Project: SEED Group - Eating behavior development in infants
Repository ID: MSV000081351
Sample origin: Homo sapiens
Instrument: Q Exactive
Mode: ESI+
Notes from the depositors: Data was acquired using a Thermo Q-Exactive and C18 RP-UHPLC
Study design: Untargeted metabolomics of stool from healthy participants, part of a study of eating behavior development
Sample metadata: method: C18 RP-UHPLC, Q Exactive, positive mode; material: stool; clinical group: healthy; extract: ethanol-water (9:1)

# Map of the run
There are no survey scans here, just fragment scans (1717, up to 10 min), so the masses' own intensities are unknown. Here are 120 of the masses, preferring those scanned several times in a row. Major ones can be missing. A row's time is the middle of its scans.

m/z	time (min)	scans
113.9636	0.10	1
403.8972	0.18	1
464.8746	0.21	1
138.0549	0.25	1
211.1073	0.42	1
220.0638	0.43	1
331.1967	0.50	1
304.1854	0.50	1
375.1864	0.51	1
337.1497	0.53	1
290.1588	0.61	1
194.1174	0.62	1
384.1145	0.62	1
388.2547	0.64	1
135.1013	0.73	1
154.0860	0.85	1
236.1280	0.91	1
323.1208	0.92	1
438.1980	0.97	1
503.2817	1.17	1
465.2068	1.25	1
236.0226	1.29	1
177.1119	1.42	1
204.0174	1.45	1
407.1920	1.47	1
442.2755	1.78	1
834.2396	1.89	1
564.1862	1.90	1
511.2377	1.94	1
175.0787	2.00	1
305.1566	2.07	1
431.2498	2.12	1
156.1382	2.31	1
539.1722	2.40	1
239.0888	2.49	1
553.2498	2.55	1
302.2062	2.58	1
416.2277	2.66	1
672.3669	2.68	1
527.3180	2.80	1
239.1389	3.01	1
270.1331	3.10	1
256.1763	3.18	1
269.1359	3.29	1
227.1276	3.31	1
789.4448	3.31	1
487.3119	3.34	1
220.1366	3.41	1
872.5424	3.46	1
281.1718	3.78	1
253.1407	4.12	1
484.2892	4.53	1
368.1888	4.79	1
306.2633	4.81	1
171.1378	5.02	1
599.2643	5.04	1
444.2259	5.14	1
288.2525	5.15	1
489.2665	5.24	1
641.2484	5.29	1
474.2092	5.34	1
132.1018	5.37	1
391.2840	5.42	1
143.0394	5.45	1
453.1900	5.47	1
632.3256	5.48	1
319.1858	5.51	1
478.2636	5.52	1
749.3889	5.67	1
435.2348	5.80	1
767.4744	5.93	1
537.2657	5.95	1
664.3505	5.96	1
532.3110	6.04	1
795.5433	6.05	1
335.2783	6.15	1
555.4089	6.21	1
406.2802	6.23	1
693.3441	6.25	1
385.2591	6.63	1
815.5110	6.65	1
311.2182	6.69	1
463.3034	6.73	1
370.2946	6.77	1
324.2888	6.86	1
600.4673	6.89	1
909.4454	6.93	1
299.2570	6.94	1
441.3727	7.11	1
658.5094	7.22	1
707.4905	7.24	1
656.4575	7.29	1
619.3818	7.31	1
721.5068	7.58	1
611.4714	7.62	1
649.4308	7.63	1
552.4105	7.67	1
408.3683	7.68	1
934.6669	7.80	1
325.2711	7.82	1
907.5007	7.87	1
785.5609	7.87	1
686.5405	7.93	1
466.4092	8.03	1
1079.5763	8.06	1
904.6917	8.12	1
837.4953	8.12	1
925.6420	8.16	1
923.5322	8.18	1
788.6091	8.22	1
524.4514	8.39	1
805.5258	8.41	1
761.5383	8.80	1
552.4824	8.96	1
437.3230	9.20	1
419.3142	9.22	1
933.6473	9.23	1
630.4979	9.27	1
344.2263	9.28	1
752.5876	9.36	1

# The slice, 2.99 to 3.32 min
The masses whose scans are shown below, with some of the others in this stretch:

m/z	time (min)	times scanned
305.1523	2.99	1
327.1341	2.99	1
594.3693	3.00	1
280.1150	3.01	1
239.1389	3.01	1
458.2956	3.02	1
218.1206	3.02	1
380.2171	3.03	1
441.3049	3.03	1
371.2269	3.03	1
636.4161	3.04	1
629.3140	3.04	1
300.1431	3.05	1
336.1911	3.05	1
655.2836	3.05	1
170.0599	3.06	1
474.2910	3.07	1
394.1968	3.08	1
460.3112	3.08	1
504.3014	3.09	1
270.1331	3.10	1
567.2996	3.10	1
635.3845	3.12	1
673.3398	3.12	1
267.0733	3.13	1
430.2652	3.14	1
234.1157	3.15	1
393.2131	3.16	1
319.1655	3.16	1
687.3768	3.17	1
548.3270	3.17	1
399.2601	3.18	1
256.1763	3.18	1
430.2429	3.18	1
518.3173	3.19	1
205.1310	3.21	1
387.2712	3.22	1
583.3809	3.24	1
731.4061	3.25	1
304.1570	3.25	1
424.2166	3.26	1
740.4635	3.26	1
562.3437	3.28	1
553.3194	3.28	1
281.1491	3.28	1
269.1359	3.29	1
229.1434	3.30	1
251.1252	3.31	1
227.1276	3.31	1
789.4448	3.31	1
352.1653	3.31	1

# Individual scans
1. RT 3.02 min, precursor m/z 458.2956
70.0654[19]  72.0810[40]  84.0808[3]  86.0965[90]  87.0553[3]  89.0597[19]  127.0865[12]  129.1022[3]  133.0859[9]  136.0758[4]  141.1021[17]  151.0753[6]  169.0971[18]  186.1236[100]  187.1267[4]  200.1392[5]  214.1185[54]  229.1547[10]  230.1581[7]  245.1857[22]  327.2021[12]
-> Assigned product ions: 214.1185 C9H16N3O3+, 186.1236 C8H16N3O2+, 86.0965 C5H12N+. Likely formula C21H39N5O6 ([M+H]+, ion C21H40N5O6+).

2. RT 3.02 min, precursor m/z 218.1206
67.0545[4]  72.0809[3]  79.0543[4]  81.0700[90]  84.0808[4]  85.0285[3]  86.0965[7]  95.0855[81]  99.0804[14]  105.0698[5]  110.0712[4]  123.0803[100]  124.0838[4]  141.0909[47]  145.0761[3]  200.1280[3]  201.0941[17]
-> Fragment formulas: 123.0803 C8H11O+, 95.0855 C7H11+, 81.0700 C6H9+. Ion formula probably C10H20NO2S+.

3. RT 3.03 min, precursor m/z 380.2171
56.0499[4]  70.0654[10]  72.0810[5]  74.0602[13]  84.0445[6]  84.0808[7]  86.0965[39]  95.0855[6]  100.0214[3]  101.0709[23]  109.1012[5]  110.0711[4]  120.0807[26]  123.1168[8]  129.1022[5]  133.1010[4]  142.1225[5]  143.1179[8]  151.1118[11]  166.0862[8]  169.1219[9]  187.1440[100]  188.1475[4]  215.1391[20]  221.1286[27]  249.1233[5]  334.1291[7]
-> Likely formula C19H29N3O5 ([M+H]+, ion C19H30N3O5+). Likely class: Polypeptides.
Candidates for C19H29N3O5 [M+H]+, with the chance of each: Thr-Ile-Phe, CCC(C)C(NC(=O)C(N)C(C)O)C(=O)NC(Cc1ccccc1)C(=O)O 44% | Thr-Leu-Phe, CC(C)CC(NC(=O)C(N)C(C)O)C(=O)NC(Cc1ccccc1)C(=O)O 7% | other 49%

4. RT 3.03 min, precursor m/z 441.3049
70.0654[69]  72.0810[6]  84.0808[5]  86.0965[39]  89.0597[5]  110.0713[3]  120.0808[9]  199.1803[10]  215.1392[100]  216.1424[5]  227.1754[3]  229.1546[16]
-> Assigned product ions: 215.1392 C10H19N2O3+, 86.0965 C5H12N+, 70.0654 C4H8N+. Likely formula C22H40N4O5 ([M+H]+, ion C22H41N4O5+).
Candidates for C22H40N4O5 [M+H]+, with the chance of each: CCC(C)C(NC(=O)C(N)CC(C)C)C(=O)N1CCCC1C(=O)NC(C(=O)O)C(C)C (in silico) 4% | CC(C)CC(N)C(=O)NC(CC(C)C)C(=O)N1CCCC1C(=O)NC(C(=O)O)C(C)C (in silico) 3% | CCC(C)C(N)C(=O)NC(C(=O)N1CCCC1C(=O)NC(C(=O)O)C(C)C)C(C)CC (in silico) 3% | other 90%

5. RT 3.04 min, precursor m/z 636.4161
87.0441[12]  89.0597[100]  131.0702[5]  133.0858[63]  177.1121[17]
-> Peaks explained: 177.1121 C8H17O4+, 131.0702 C6H11O3+, 89.0597 C4H9O2+, 87.0441 C4H7O2+. Likely formula C28H58O14 ([M+NH4]+, ion C28H62NO14+). Likely class: Organooxygen compounds.
Candidates for C28H58O14 [M+NH4]+, with the chance of each: CCOCCOCCOCCOCCOCCOCCOCCOCCOCCOCCOCCOCCOCCO 19% | OCCOCCOCCOCCOCCOCCOCCCCOCCOCCOCCOCCOCCOCCO (in silico) 13% | other 68%

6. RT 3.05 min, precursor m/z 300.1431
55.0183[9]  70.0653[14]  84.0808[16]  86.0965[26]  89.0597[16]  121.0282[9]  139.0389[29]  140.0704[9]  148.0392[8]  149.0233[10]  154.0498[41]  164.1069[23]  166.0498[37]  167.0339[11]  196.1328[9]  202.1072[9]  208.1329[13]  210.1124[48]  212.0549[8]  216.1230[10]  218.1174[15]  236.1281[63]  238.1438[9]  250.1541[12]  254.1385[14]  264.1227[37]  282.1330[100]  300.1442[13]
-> Likely formula C14H21NO6 ([M+H]+, ion C14H22NO6+).

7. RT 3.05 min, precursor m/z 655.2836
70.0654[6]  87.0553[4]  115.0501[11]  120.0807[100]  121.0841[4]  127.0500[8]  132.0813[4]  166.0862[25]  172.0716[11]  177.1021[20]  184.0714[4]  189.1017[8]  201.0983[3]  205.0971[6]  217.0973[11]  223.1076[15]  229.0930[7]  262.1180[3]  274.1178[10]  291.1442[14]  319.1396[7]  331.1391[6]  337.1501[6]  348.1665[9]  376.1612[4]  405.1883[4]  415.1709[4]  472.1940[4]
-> Likely formula C30H38N8O9 ([M+H]+, ion C30H39N8O9+). Likely class: Polypeptides.

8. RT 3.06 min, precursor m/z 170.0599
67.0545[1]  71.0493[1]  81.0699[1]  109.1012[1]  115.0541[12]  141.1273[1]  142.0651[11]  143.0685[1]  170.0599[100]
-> Fragment formulas: 142.0651 C10H8N+, 115.0541 C9H7+. The ion is C11H8NO+.

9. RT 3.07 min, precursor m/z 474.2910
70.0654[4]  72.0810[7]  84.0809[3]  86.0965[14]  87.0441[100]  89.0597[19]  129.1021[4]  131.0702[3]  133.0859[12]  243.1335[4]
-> Likely formula C20H40O11 ([M+NH4]+, ion C20H44NO11+). Likely class: Organooxygen compounds.
Candidates for C20H40O11 [M+NH4]+, with the chance of each: CC(=O)OCCOCCOCCOCCOCCOCCOCCOCCOCCO (in silico) 23% | other 77%

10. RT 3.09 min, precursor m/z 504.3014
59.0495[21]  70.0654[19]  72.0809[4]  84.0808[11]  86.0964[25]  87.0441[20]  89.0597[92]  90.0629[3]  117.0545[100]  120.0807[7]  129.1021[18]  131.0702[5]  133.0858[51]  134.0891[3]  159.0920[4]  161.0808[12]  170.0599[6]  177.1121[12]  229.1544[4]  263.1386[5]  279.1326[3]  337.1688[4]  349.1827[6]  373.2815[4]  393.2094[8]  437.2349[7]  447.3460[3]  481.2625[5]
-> The ion is C21H46NO12+. Likely class: Carboxylic acids and derivatives.

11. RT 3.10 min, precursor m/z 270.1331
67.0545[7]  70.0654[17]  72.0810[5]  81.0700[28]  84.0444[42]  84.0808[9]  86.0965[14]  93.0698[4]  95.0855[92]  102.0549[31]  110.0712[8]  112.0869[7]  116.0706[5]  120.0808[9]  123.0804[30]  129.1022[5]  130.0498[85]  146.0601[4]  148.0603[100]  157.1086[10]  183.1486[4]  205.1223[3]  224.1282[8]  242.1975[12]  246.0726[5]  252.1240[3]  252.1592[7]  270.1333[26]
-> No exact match. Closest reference: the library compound, CCCC=CC(=O)NC(CCC(=O)O)C(=O)O ([M+H]+ 244.1179), shifted by +26.0157 (+C2H2). So [M+H]+ of C13H19NO5. The scaffold is a hypothesis.

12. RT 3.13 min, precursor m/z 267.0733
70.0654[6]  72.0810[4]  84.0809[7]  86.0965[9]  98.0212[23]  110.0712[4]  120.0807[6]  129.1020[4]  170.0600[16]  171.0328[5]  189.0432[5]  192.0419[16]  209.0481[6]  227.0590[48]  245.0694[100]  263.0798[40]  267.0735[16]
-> Precursor loses C2H5NO2 to 192.0419. Ion formula probably C13H12N2NaO3+. This spectrum alone may not be enough to confirm it. Much of the strong signal is not assigned to this ion.

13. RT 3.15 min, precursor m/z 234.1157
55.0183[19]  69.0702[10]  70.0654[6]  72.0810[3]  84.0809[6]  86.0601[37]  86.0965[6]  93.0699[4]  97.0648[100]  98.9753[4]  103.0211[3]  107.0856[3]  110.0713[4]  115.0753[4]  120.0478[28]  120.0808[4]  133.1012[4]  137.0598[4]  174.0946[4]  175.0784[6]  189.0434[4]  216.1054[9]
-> Likely formula C10H19NO3S ([M+H]+, ion C10H20NO3S+). Likely class: Fatty Acyls.
Candidates for C10H19NO3S [M+H]+, with the chance of each: CCC(O)C(C)C(=O)SCCNC(C)=O 14% | S-(2-acetamidoethyl) (3S)-3-hydroxyhexanethioate, CCCC(O)CC(=O)SCCNC(C)=O (in silico) 12% | CCCCC(O)C(=O)SCCNC(C)=O (in silico) 3% | other 71%

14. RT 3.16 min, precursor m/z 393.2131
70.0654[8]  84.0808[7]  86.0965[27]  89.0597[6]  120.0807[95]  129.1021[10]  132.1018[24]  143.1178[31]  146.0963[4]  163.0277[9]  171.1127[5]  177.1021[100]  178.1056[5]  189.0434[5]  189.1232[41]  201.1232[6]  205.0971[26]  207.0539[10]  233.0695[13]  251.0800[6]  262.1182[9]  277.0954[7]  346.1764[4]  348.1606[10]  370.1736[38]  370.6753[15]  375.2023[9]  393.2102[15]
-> Assigned product ions: 189.1232 C8H17N2O3+, 177.1021 C10H13N2O+, 120.0807 C8H10N+. Likely formula C19H28N4O5 ([M+H]+, ion C19H29N4O5+). Likely class: Polypeptides.

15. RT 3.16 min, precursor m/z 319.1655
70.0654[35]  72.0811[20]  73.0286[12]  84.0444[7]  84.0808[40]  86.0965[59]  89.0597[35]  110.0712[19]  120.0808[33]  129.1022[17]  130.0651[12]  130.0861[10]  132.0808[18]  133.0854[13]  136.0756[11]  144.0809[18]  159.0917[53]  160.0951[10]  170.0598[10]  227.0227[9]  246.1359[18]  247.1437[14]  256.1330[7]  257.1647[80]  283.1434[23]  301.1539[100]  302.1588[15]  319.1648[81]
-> Ion formula probably C17H23N2O4+. A better scan would help confirm this.
Candidates, with the chance of each: Crinamine, COC1C=CC23c4cc5c(cc4CN(CC2O)C3C1)OCO5 as [M+NH4]+ 17% | CCc1c(Cc2[nH]c(C(=O)O)c(C)c2CC)[nH]c(C(=O)O)c1C as [M+H]+ 6% | other 77%

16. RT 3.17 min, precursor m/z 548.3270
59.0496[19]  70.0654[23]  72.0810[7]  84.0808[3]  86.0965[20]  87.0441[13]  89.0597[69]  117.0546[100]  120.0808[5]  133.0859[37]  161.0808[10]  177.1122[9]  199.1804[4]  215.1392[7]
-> The ion is C23H50NO13+.

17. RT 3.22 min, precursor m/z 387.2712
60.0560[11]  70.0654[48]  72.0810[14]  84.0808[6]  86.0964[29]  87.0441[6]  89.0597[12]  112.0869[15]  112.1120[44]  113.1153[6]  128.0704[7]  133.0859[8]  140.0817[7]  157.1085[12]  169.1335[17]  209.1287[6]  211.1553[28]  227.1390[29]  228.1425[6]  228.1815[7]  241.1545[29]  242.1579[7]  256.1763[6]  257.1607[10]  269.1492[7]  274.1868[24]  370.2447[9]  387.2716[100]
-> Precursor loses NH3 to 370.2447. Fragment formulas: 112.1120 C7H14N+, 70.0654 C4H8N+. Likely formula C17H34N6O4 ([M+H]+, ion C17H35N6O4+).
Candidates for C17H34N6O4 [M+H]+, with the chance of each: Val-Arg-Ile, CCC(C)C(NC(=O)C(CCCN=C(N)N)NC(=O)C(N)C(C)C)C(=O)O 21% | Arg-Val-Ile, CCC(C)C(NC(=O)C(NC(=O)C(N)CCCN=C(N)N)C(C)C)C(=O)O 15% | Ile-Arg-Val, CCC(C)C(N)C(=O)NC(CCCN=C(N)N)C(=O)NC(C(=O)O)C(C)C 7% | Val-Arg-Leu, CC(C)CC(NC(=O)C(CCCN=C(N)N)NC(=O)C(N)C(C)C)C(=O)O 4% | other 53%

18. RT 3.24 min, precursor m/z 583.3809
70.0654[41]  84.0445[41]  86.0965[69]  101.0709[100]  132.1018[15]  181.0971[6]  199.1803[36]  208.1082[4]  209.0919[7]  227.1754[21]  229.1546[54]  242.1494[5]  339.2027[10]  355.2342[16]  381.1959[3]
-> Likely formula C28H50N6O7 ([M+H]+, ion C28H51N6O7+). Likely class: Polypeptides.

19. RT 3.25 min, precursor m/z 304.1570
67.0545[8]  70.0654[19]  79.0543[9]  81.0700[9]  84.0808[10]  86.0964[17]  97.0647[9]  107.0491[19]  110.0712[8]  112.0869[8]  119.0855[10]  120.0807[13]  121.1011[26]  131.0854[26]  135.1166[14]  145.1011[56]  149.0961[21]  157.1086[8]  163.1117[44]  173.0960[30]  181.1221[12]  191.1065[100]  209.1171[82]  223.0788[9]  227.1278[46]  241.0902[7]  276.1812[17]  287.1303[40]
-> Precursor loses NH3 to 287.1303. Ion formula probably C14H26NO4S+. Another ion of the same compound would help confirm this.

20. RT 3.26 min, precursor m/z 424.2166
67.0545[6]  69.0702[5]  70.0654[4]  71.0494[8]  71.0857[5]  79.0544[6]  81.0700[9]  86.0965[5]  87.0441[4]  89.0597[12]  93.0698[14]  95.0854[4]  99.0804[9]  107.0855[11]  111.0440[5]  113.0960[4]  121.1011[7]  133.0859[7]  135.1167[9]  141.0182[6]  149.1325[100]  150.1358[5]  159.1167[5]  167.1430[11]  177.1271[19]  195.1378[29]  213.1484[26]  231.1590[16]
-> Peaks explained: 213.1484 C12H21O3+, 195.1378 C12H19O2+, 177.1271 C12H17O+, 149.1325 C11H17+. Likely formula C18H30O10 ([M+NH4]+, ion C18H34NO10+).

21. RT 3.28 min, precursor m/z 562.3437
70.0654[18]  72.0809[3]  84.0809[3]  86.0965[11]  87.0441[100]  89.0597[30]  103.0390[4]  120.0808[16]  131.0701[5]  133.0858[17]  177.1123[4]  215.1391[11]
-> Assigned ions: 89.0597 C4H9O2+, 87.0441 C4H7O2+. Likely formula C24H48O13 ([M+NH4]+, ion C24H52NO13+). Likely class: Organooxygen compounds.
Candidates for C24H48O13 [M+NH4]+, with the chance of each: CC(=O)OCCOCCOCCOCCOCCOCCOCCOCCOCCOCCOCCO (in silico) 22% | other 78%

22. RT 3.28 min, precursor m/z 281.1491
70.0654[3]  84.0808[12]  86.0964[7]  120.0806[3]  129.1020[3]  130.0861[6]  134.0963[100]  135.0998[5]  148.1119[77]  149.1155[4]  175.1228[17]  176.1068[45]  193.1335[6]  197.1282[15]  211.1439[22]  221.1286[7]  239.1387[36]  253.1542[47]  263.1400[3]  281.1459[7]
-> Likely formula C14H20N2O4 ([M+H]+, ion C14H21N2O4+).
Candidates for C14H20N2O4 [M+H]+, with the chance of each: CC(=O)NC(CCCCn1c(C)ccc1C=O)C(=O)O (in silico) 14% | CC(=O)NC1C=CC(CCC(NC(C)=O)C(=O)O)C=C1 9% | CC(=O)NC(CCCCn1cccc1C(C)=O)C(=O)O (in silico) 4% | other 73%

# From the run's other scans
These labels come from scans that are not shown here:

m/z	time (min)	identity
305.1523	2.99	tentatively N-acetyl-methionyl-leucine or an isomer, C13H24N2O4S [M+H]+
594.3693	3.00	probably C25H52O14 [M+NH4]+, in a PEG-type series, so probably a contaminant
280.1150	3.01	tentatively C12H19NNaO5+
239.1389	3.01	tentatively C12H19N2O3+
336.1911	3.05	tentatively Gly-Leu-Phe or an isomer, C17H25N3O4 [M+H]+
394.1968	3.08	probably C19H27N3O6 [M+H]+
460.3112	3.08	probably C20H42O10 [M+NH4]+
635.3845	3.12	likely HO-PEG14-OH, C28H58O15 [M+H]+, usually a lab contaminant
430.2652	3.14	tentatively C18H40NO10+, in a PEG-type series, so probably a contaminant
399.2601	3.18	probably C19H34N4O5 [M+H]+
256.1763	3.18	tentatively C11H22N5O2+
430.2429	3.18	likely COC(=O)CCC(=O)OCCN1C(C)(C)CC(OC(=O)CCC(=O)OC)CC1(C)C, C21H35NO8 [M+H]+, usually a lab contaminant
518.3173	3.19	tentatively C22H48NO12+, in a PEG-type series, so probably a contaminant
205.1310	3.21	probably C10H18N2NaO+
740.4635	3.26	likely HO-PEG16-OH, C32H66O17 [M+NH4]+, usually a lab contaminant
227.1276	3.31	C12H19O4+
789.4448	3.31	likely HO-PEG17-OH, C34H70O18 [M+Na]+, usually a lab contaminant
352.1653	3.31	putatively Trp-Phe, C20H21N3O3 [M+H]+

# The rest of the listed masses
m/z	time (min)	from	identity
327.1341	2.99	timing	probably [M+Na]+ of the molecule that gives 305.1523 (tentatively N-acetyl-methionyl-leucine or an isomer)
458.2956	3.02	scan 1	probably C21H39N5O6 [M+H]+
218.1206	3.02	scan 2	tentatively C10H20NO2S+
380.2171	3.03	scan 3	probably C19H29N3O5 [M+H]+
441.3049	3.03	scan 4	probably C22H40N4O5 [M+H]+
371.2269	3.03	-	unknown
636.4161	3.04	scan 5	probably C28H58O14 [M+NH4]+, in a PEG-type series, so probably a contaminant
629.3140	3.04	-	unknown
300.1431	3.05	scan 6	probably C14H21NO6 [M+H]+
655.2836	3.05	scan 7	probably C30H38N8O9 [M+H]+
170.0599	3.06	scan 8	C11H8NO+
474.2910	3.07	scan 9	probably C20H40O11 [M+NH4]+, in a PEG-type series, so probably a contaminant
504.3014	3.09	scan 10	C21H46NO12+
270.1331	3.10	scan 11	probably C13H19NO5 [M+H]+
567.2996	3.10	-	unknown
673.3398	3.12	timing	probably [M+K]+ of the molecule that gives 635.3845 (likely HO-PEG14-OH), usually a lab contaminant
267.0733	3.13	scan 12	tentatively C13H12N2NaO3+ (the spectrum may be mixed)
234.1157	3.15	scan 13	probably C10H19NO3S [M+H]+
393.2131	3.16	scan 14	probably C19H28N4O5 [M+H]+
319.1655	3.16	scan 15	tentatively C17H23N2O4+
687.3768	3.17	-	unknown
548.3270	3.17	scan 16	C23H50NO13+
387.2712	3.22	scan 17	probably C17H34N6O4 [M+H]+
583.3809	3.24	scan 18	probably C28H50N6O7 [M+H]+
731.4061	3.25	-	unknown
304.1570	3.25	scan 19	tentatively C14H26NO4S+
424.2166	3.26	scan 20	probably C18H30O10 [M+NH4]+
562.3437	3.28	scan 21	probably C24H48O13 [M+NH4]+, in a PEG-type series, so probably a contaminant
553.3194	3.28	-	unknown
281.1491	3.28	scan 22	probably C14H20N2O4 [M+H]+
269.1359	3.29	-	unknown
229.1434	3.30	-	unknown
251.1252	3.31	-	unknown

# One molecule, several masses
- At 2.99 min, 2 masses probably come from one molecule, tentatively N-acetyl-methionyl-leucine or an isomer (C13H24N2O4S): 305.1523 [M+H]+ and 327.1341 [M+Na]+.
- At 3.12 min, 2 masses probably come from one molecule, likely HO-PEG14-OH (C28H58O15), usually a lab contaminant: 635.3845 [M+H]+ and 673.3398 [M+K]+.